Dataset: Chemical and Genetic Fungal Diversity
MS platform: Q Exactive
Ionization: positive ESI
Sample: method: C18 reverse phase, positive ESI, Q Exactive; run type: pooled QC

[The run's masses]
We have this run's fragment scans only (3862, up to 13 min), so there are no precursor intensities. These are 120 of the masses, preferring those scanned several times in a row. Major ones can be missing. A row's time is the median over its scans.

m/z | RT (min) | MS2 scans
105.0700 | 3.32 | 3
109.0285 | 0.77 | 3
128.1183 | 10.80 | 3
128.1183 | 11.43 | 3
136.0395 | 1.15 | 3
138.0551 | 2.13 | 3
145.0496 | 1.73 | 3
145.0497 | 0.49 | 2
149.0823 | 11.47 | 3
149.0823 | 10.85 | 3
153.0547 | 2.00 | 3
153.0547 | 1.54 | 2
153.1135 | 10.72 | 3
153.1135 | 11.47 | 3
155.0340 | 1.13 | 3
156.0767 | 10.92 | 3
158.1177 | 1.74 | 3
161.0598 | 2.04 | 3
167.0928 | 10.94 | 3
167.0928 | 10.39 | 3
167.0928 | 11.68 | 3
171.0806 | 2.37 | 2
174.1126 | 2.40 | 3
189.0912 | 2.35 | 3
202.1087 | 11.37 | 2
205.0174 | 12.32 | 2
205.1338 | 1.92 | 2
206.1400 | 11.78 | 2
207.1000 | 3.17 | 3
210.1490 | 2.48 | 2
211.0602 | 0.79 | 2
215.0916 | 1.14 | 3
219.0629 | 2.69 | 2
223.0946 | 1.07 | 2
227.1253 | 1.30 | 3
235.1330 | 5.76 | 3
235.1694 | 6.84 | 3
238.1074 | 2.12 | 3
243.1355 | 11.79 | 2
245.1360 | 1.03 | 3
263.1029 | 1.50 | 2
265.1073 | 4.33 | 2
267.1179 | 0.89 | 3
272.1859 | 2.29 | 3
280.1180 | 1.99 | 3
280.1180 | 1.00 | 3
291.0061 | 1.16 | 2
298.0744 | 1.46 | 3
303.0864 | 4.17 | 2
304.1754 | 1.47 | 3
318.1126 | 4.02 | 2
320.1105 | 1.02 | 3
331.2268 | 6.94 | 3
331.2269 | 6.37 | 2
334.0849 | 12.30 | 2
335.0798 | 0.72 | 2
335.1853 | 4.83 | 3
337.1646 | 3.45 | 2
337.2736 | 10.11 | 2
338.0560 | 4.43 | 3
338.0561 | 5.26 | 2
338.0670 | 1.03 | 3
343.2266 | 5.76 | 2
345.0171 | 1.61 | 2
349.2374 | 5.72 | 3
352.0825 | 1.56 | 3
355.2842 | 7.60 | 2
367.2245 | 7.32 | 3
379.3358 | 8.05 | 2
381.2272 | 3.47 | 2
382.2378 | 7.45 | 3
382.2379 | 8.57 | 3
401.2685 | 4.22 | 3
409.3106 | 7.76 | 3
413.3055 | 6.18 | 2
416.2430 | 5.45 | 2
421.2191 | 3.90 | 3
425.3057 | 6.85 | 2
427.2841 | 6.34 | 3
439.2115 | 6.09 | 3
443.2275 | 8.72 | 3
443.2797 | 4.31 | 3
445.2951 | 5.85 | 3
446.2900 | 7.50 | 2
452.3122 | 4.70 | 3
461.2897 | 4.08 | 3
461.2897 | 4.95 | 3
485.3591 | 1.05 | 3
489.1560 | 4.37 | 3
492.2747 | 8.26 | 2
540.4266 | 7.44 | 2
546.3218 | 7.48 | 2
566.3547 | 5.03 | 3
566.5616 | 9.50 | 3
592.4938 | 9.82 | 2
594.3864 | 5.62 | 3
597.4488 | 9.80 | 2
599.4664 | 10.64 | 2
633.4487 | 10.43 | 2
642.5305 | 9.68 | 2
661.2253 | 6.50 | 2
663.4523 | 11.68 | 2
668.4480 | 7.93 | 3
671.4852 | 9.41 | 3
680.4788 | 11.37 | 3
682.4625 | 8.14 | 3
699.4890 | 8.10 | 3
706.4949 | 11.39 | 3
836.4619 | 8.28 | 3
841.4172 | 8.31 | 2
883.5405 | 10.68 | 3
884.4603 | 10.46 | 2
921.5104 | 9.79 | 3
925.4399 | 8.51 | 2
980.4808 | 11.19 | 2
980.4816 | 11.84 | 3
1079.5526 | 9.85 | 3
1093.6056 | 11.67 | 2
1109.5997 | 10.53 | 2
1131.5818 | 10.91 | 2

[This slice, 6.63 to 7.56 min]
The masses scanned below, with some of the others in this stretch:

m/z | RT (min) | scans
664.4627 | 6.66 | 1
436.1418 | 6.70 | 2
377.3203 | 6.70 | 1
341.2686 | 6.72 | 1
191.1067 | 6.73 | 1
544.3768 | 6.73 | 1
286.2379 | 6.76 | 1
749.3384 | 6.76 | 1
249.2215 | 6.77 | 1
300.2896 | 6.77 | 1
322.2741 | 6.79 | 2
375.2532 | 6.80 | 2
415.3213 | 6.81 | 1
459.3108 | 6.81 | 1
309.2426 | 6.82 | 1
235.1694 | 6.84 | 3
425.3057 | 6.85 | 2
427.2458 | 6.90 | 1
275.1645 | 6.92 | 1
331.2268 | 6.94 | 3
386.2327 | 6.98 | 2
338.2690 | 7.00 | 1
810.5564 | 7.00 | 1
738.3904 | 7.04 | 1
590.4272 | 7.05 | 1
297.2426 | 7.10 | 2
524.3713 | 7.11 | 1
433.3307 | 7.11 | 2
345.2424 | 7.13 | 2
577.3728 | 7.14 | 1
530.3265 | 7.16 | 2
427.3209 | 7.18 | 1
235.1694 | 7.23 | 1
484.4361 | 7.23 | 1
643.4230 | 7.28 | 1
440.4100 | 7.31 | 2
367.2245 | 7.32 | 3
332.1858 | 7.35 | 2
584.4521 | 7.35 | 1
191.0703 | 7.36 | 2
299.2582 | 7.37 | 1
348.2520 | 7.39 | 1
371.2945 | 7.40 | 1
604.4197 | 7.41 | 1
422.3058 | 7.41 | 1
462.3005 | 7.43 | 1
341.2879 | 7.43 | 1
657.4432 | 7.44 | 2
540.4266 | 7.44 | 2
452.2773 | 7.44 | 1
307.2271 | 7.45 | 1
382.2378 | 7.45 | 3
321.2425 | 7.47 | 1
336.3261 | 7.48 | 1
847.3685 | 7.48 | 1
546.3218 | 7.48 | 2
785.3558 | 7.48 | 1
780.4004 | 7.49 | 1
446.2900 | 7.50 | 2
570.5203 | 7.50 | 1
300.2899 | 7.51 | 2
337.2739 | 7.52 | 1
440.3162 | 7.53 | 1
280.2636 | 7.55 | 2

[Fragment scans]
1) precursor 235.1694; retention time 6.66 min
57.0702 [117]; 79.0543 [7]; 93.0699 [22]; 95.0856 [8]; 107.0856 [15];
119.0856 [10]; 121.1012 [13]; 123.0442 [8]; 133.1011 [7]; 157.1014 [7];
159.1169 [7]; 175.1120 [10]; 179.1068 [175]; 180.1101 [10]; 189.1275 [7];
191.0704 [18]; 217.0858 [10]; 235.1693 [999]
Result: Likely 3,5-Ditert-butyl-4-hydroxybenzaldehyde, CC(C)(C)c1cc(C=O)cc(C(C)(C)C)c1O (C15H22O2, [M+H]+).
Possible structures for C15H22O2 [M+H]+ (probability): 3,5-Ditert-butyl-4-hydroxybenzaldehyde, CC(C)(C)c1cc(C=O)cc(C(C)(C)C)c1O 0.84; 3,5-Di-tert-butylsalicylaldehyde, CC(C)(C)c1cc(C=O)c(O)c(C(C)(C)C)c1 0.06; not listed 0.10

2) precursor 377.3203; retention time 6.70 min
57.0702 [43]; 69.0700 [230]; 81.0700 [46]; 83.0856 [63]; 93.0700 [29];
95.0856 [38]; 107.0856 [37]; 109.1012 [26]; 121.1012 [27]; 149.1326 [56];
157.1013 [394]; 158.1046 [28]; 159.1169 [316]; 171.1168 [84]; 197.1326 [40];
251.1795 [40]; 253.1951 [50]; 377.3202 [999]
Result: The ion is C28H41+.
Possible structures for C28H44O2 [M+H-2H2O]+ (probability): CC1=C(C=CC2=CCCC3(C)C2CCC3C(C)C=CC(C)C(C)C)CC(O)CC1O 0.06; CC(C)C(C)C=CC(C)C1CCC2C3=C(CCC21C)C1(C)CCC(O)CC1(O)C=C3 (in silico) 0.05; not listed 0.89

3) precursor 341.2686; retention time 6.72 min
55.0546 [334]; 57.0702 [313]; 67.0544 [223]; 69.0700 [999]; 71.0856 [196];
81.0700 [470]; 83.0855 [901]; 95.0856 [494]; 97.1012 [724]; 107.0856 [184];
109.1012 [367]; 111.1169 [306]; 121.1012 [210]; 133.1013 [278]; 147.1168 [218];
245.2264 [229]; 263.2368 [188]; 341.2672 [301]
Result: The ion is C20H37O4+.

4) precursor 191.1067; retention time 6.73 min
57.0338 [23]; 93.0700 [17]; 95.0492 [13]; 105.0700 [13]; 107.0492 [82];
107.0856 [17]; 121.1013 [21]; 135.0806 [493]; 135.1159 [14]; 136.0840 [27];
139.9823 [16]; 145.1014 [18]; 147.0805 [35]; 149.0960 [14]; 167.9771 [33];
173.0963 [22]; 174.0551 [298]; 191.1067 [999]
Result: The ion is C12H15O2+.

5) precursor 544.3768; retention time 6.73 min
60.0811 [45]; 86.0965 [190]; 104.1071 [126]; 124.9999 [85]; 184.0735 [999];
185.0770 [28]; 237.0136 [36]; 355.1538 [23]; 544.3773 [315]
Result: The ion is C29H55NO6P+.
Possible structures for C29H55NO6P [M]+ (probability): CC1CC=CCCC=CCCCCCCCCCCCCC(OP(=O)(O)OCC[N+](C)(C)C)CC(=O)O1 0.11; not listed 0.89

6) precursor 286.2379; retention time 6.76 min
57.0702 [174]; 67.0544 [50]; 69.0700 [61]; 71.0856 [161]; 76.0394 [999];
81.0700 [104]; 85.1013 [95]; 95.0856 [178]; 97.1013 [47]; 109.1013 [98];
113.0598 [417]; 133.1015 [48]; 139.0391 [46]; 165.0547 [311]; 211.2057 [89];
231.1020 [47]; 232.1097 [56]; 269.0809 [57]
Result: [M+H]+ of C16H31NO3: Gly-C14:0, CCCCCCCCCCCCCC(=O)NCC(=O)O, or an isomer much like it. Likely class: Carboxylic acids and derivatives.

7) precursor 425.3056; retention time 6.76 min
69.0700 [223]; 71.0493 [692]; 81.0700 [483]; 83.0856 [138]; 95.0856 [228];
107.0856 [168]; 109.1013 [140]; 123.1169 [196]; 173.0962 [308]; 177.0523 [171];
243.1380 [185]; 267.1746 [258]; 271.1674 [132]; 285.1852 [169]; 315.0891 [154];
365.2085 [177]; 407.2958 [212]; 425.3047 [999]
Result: The ion is best explained as C28H41O3+.

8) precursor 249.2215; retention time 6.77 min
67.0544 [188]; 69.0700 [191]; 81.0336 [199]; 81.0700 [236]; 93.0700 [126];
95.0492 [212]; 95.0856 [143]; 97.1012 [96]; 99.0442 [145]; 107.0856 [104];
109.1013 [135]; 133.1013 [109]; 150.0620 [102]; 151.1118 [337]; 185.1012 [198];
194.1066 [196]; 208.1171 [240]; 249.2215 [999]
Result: The ion is C17H29O+.

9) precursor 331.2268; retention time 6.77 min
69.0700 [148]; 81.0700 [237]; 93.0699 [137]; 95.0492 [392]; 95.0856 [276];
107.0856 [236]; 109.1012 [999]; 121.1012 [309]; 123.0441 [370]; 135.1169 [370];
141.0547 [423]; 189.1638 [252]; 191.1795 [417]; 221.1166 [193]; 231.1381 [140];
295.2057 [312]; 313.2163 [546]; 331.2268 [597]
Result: The ion is C21H31O3+. Likely class: Prenol lipids.

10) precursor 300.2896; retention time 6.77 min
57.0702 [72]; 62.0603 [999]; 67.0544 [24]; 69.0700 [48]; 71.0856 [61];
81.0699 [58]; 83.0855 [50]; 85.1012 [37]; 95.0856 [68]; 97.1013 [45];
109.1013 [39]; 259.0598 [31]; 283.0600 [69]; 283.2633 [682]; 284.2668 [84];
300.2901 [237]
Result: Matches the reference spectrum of Palmitoylethanolamide. Formula C18H37NO2, ion [M+H]+, structure CCCCCCCCCCCCCCCC(=O)NCCO. In shorthand, NAE 16:0. Branching and double-bond position are not determined by this spectrum.

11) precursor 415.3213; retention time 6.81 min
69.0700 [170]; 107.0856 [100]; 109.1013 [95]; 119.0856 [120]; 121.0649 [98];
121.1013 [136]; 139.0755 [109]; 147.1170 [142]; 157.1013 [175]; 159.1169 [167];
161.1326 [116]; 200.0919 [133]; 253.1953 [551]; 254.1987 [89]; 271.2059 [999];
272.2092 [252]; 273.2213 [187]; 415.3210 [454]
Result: C27H43O3+; most likely C27H42O3 as [M+H]+. No structure assigned. Likely class: Prenol lipids.
Possible structures for C27H42O3 [M+H]+ (probability): diosgenin, CC1CCC2(OC1)OC1CC3C4CC=C5CC(O)CCC5(C)C4CCC3(C)C1C2C 0.33; CC1CCC2(OC1)OC1CC3C4CC(O)C5CC=CCC5(C)C4CCC3(C)C1C2C 0.07; CC1CCC2(OC1)OC1CC3C4CC=C5CC(O)CCC5(C)C4CCC3C1(C)C2C 0.05; CC1CCC2(OC1)OC1CC3C4CC5OC56CCCCC6(C)C4CCC3(C)C1C2C 0.03; not listed 0.52

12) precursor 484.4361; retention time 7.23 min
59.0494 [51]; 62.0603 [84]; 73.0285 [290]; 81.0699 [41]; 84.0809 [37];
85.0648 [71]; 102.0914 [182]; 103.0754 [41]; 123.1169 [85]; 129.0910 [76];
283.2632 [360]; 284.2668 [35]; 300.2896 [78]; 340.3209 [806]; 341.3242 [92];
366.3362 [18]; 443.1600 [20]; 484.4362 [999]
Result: Ion formula probably C29H58NO4+.

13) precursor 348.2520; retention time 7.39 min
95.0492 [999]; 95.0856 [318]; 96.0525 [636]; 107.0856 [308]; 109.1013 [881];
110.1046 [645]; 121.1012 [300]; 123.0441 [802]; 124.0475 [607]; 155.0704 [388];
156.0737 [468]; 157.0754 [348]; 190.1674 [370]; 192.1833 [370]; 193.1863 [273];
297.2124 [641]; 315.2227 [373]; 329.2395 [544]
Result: Ion formula probably C19H35NNaO3+. Another ion of the same compound would help confirm this.

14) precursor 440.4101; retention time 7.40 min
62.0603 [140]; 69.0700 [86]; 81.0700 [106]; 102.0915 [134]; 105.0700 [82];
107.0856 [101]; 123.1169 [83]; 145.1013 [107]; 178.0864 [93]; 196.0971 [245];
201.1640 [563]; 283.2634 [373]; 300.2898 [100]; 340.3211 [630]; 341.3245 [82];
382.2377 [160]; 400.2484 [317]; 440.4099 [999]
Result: Ion formula probably C27H54NO3+.
Possible structures for C27H53NO3 [M+H]+ (probability): CCCCCCCCCCCCCCCC(=O)OCCN1C(C)(C)CC(O)CC1(C)C (in silico) 0.14; not listed 0.86

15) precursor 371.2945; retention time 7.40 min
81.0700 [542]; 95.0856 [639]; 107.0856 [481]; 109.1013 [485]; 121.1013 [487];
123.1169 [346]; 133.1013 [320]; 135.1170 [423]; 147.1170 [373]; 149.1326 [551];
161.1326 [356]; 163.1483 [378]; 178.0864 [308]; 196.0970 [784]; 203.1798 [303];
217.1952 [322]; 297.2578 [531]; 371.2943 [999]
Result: The ion is C25H39O2+.

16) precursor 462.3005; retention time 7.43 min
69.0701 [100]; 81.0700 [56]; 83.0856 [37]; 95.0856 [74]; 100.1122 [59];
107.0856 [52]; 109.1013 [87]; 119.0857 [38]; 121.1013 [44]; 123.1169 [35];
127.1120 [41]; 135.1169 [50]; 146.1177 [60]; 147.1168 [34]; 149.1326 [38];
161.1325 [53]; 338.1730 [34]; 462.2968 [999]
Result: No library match. Ranked ion formulas (unconfirmed): C30H40NO3+, score 0.88. Top candidate: [M+H]+ of C30H39NO3. Low-mass fragments fit 146.1177 C7H16NO2+, 109.1013 C8H13+, 100.1122 C6H14N+, 95.0856 C7H11+, 69.0701 C5H9+.

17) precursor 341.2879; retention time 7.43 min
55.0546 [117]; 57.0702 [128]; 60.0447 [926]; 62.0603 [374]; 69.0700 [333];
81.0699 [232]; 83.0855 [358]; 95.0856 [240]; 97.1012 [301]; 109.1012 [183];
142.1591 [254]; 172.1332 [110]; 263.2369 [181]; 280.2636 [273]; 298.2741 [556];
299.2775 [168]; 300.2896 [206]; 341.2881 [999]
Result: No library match. No confident formula. Low-mass fragments fit 97.1012 C7H13+, 83.0855 C6H11+, 69.0700 C5H9+, 62.0603 C2H8NO+, 60.0447 C2H6NO+.

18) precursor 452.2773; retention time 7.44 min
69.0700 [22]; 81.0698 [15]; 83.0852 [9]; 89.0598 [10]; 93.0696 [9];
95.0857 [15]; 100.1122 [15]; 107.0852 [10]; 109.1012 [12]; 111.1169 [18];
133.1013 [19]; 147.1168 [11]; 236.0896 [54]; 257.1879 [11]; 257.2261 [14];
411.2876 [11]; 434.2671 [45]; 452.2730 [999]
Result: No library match. Ranked ion formulas (unconfirmed): C21H43NO7P+, score 0.86; C26H39NNaO4+, score 0.11. Top candidate: [M+H]+ of C21H42NO7P. Losses from the precursor: H2O to 434.2671. Low-mass fragments fit 133.1013 C10H13+, 111.1169 C8H15+, 100.1122 C6H14N+, 95.0857 C7H11+, 69.0700 C5H9+.

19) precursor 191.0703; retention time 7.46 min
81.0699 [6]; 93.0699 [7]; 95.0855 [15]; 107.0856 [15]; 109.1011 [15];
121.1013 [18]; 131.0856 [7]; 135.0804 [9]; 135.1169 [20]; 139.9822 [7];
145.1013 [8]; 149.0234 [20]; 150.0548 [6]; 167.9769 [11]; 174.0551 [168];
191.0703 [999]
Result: Probably not a sample metabolite as such: calcium adduct ion, CaC5H15N2O3+.

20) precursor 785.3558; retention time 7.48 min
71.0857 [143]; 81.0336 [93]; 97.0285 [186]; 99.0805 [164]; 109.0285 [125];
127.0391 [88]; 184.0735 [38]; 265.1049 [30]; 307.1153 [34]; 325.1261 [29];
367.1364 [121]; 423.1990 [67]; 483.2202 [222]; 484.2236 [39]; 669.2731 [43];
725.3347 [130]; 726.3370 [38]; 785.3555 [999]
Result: Ion formula probably C36H58NaO17+.

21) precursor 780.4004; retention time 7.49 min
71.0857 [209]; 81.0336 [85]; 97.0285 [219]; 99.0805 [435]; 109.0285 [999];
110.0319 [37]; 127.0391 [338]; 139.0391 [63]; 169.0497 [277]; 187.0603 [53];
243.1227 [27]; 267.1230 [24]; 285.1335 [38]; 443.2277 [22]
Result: Ion formula probably C36H62NO17+.

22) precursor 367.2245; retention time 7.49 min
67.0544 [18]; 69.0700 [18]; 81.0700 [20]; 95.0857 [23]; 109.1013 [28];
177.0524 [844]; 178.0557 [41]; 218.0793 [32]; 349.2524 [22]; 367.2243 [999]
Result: Ion formula probably C22H32NaO3+. Likely class: Prenol lipids.
Possible structures for C22H32O3 [M+Na]+ (probability): Tricycloalternarene 4a, COC1CCC(=O)C2=C1OC1(C)CC=C(C(C)CCC=C(C)C)C1C2 0.19; Tricycloalternarene 4b, COC1CCC2=C(CC3C(C(C)CCC=C(C)C)=CCC3(C)O2)C1=O 0.16; not listed 0.65

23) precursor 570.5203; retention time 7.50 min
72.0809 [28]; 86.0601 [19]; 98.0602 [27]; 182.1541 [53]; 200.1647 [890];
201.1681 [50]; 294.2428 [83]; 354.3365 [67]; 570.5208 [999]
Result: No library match. Ranked ion formulas (unconfirmed): C33H68N3O4+, score 0.24.

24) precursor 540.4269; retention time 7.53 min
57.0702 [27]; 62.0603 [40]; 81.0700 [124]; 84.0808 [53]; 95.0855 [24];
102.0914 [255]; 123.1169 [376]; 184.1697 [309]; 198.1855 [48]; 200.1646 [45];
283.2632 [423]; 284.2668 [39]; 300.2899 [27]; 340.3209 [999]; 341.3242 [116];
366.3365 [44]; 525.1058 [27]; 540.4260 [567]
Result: C31H58NO6+; most likely C31H57NO6 as [M+H]+. No structure assigned.
Possible structures for C31H57NO6 [M+H]+ (probability): CCCCCCCCCCCCCCCC(=O)OCCN1C(C)(C)CC(OC(=O)CCC(=O)O)CC1(C)C (in silico) 0.15; not listed 0.85

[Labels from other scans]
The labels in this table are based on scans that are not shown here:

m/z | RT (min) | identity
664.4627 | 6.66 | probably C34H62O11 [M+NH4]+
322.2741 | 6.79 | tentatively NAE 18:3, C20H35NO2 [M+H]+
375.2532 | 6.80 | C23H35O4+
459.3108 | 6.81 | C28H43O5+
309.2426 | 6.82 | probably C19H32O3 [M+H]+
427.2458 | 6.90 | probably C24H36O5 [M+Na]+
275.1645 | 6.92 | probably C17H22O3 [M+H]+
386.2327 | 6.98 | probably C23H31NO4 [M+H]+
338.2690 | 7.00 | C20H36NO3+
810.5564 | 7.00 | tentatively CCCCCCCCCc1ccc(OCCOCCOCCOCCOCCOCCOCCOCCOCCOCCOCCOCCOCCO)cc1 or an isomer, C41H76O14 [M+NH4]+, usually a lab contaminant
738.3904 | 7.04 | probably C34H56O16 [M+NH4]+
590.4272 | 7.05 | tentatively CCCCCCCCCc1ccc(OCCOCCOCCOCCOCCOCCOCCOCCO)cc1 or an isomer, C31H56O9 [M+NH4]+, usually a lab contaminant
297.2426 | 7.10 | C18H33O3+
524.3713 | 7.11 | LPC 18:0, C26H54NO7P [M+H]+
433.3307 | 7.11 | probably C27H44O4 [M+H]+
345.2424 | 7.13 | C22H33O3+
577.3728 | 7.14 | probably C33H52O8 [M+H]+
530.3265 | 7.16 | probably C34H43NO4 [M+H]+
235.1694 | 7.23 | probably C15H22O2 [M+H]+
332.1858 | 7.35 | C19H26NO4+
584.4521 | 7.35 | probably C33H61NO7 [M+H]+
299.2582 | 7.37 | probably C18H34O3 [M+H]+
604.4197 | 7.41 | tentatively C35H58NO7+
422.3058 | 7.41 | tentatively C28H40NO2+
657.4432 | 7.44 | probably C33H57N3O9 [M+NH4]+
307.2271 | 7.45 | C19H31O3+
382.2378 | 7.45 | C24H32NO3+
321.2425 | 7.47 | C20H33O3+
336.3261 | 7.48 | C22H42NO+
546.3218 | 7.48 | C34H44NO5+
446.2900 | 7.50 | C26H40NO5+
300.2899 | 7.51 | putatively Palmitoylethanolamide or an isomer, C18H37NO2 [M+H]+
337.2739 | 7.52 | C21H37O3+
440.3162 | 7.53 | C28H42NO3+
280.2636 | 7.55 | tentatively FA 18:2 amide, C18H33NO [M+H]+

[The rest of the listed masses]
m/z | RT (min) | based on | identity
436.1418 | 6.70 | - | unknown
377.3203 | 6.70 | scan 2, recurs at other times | C28H41+ (perhaps background, or a peak's tail)
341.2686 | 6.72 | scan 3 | C20H37O4+
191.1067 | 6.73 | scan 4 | C12H15O2+
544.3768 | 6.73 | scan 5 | C29H55NO6P+
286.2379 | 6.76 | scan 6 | Gly-C14:0 or an isomer, C16H31NO3 [M+H]+
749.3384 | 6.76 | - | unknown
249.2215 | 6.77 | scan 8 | C17H29O+
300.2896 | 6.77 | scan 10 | putatively Palmitoylethanolamide or an isomer, C18H37NO2 [M+H]+
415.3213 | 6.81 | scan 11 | probably C27H42O3 [M+H]+
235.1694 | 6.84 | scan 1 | likely 3,5-Ditert-butyl-4-hydroxybenzaldehyde, C15H22O2 [M+H]+, usually a lab contaminant
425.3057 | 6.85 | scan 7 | C28H41O3+
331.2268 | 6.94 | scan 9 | C21H31O3+
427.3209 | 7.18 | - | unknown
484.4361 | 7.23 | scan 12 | tentatively C29H58NO4+
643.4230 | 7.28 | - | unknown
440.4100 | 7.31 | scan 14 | tentatively C27H54NO3+
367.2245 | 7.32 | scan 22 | tentatively C22H32NaO3+
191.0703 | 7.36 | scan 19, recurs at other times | probably a calcium adduct ion (perhaps background, or a peak's tail)
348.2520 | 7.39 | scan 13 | tentatively C19H35NNaO3+
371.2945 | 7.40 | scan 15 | C25H39O2+
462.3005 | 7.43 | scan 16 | unknown
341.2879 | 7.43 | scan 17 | unknown
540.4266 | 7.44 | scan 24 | probably C31H57NO6 [M+H]+
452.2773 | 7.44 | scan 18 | unknown
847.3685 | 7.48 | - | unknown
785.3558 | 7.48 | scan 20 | tentatively C36H58NaO17+
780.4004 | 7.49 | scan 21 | tentatively C36H62NO17+
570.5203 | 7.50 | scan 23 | unknown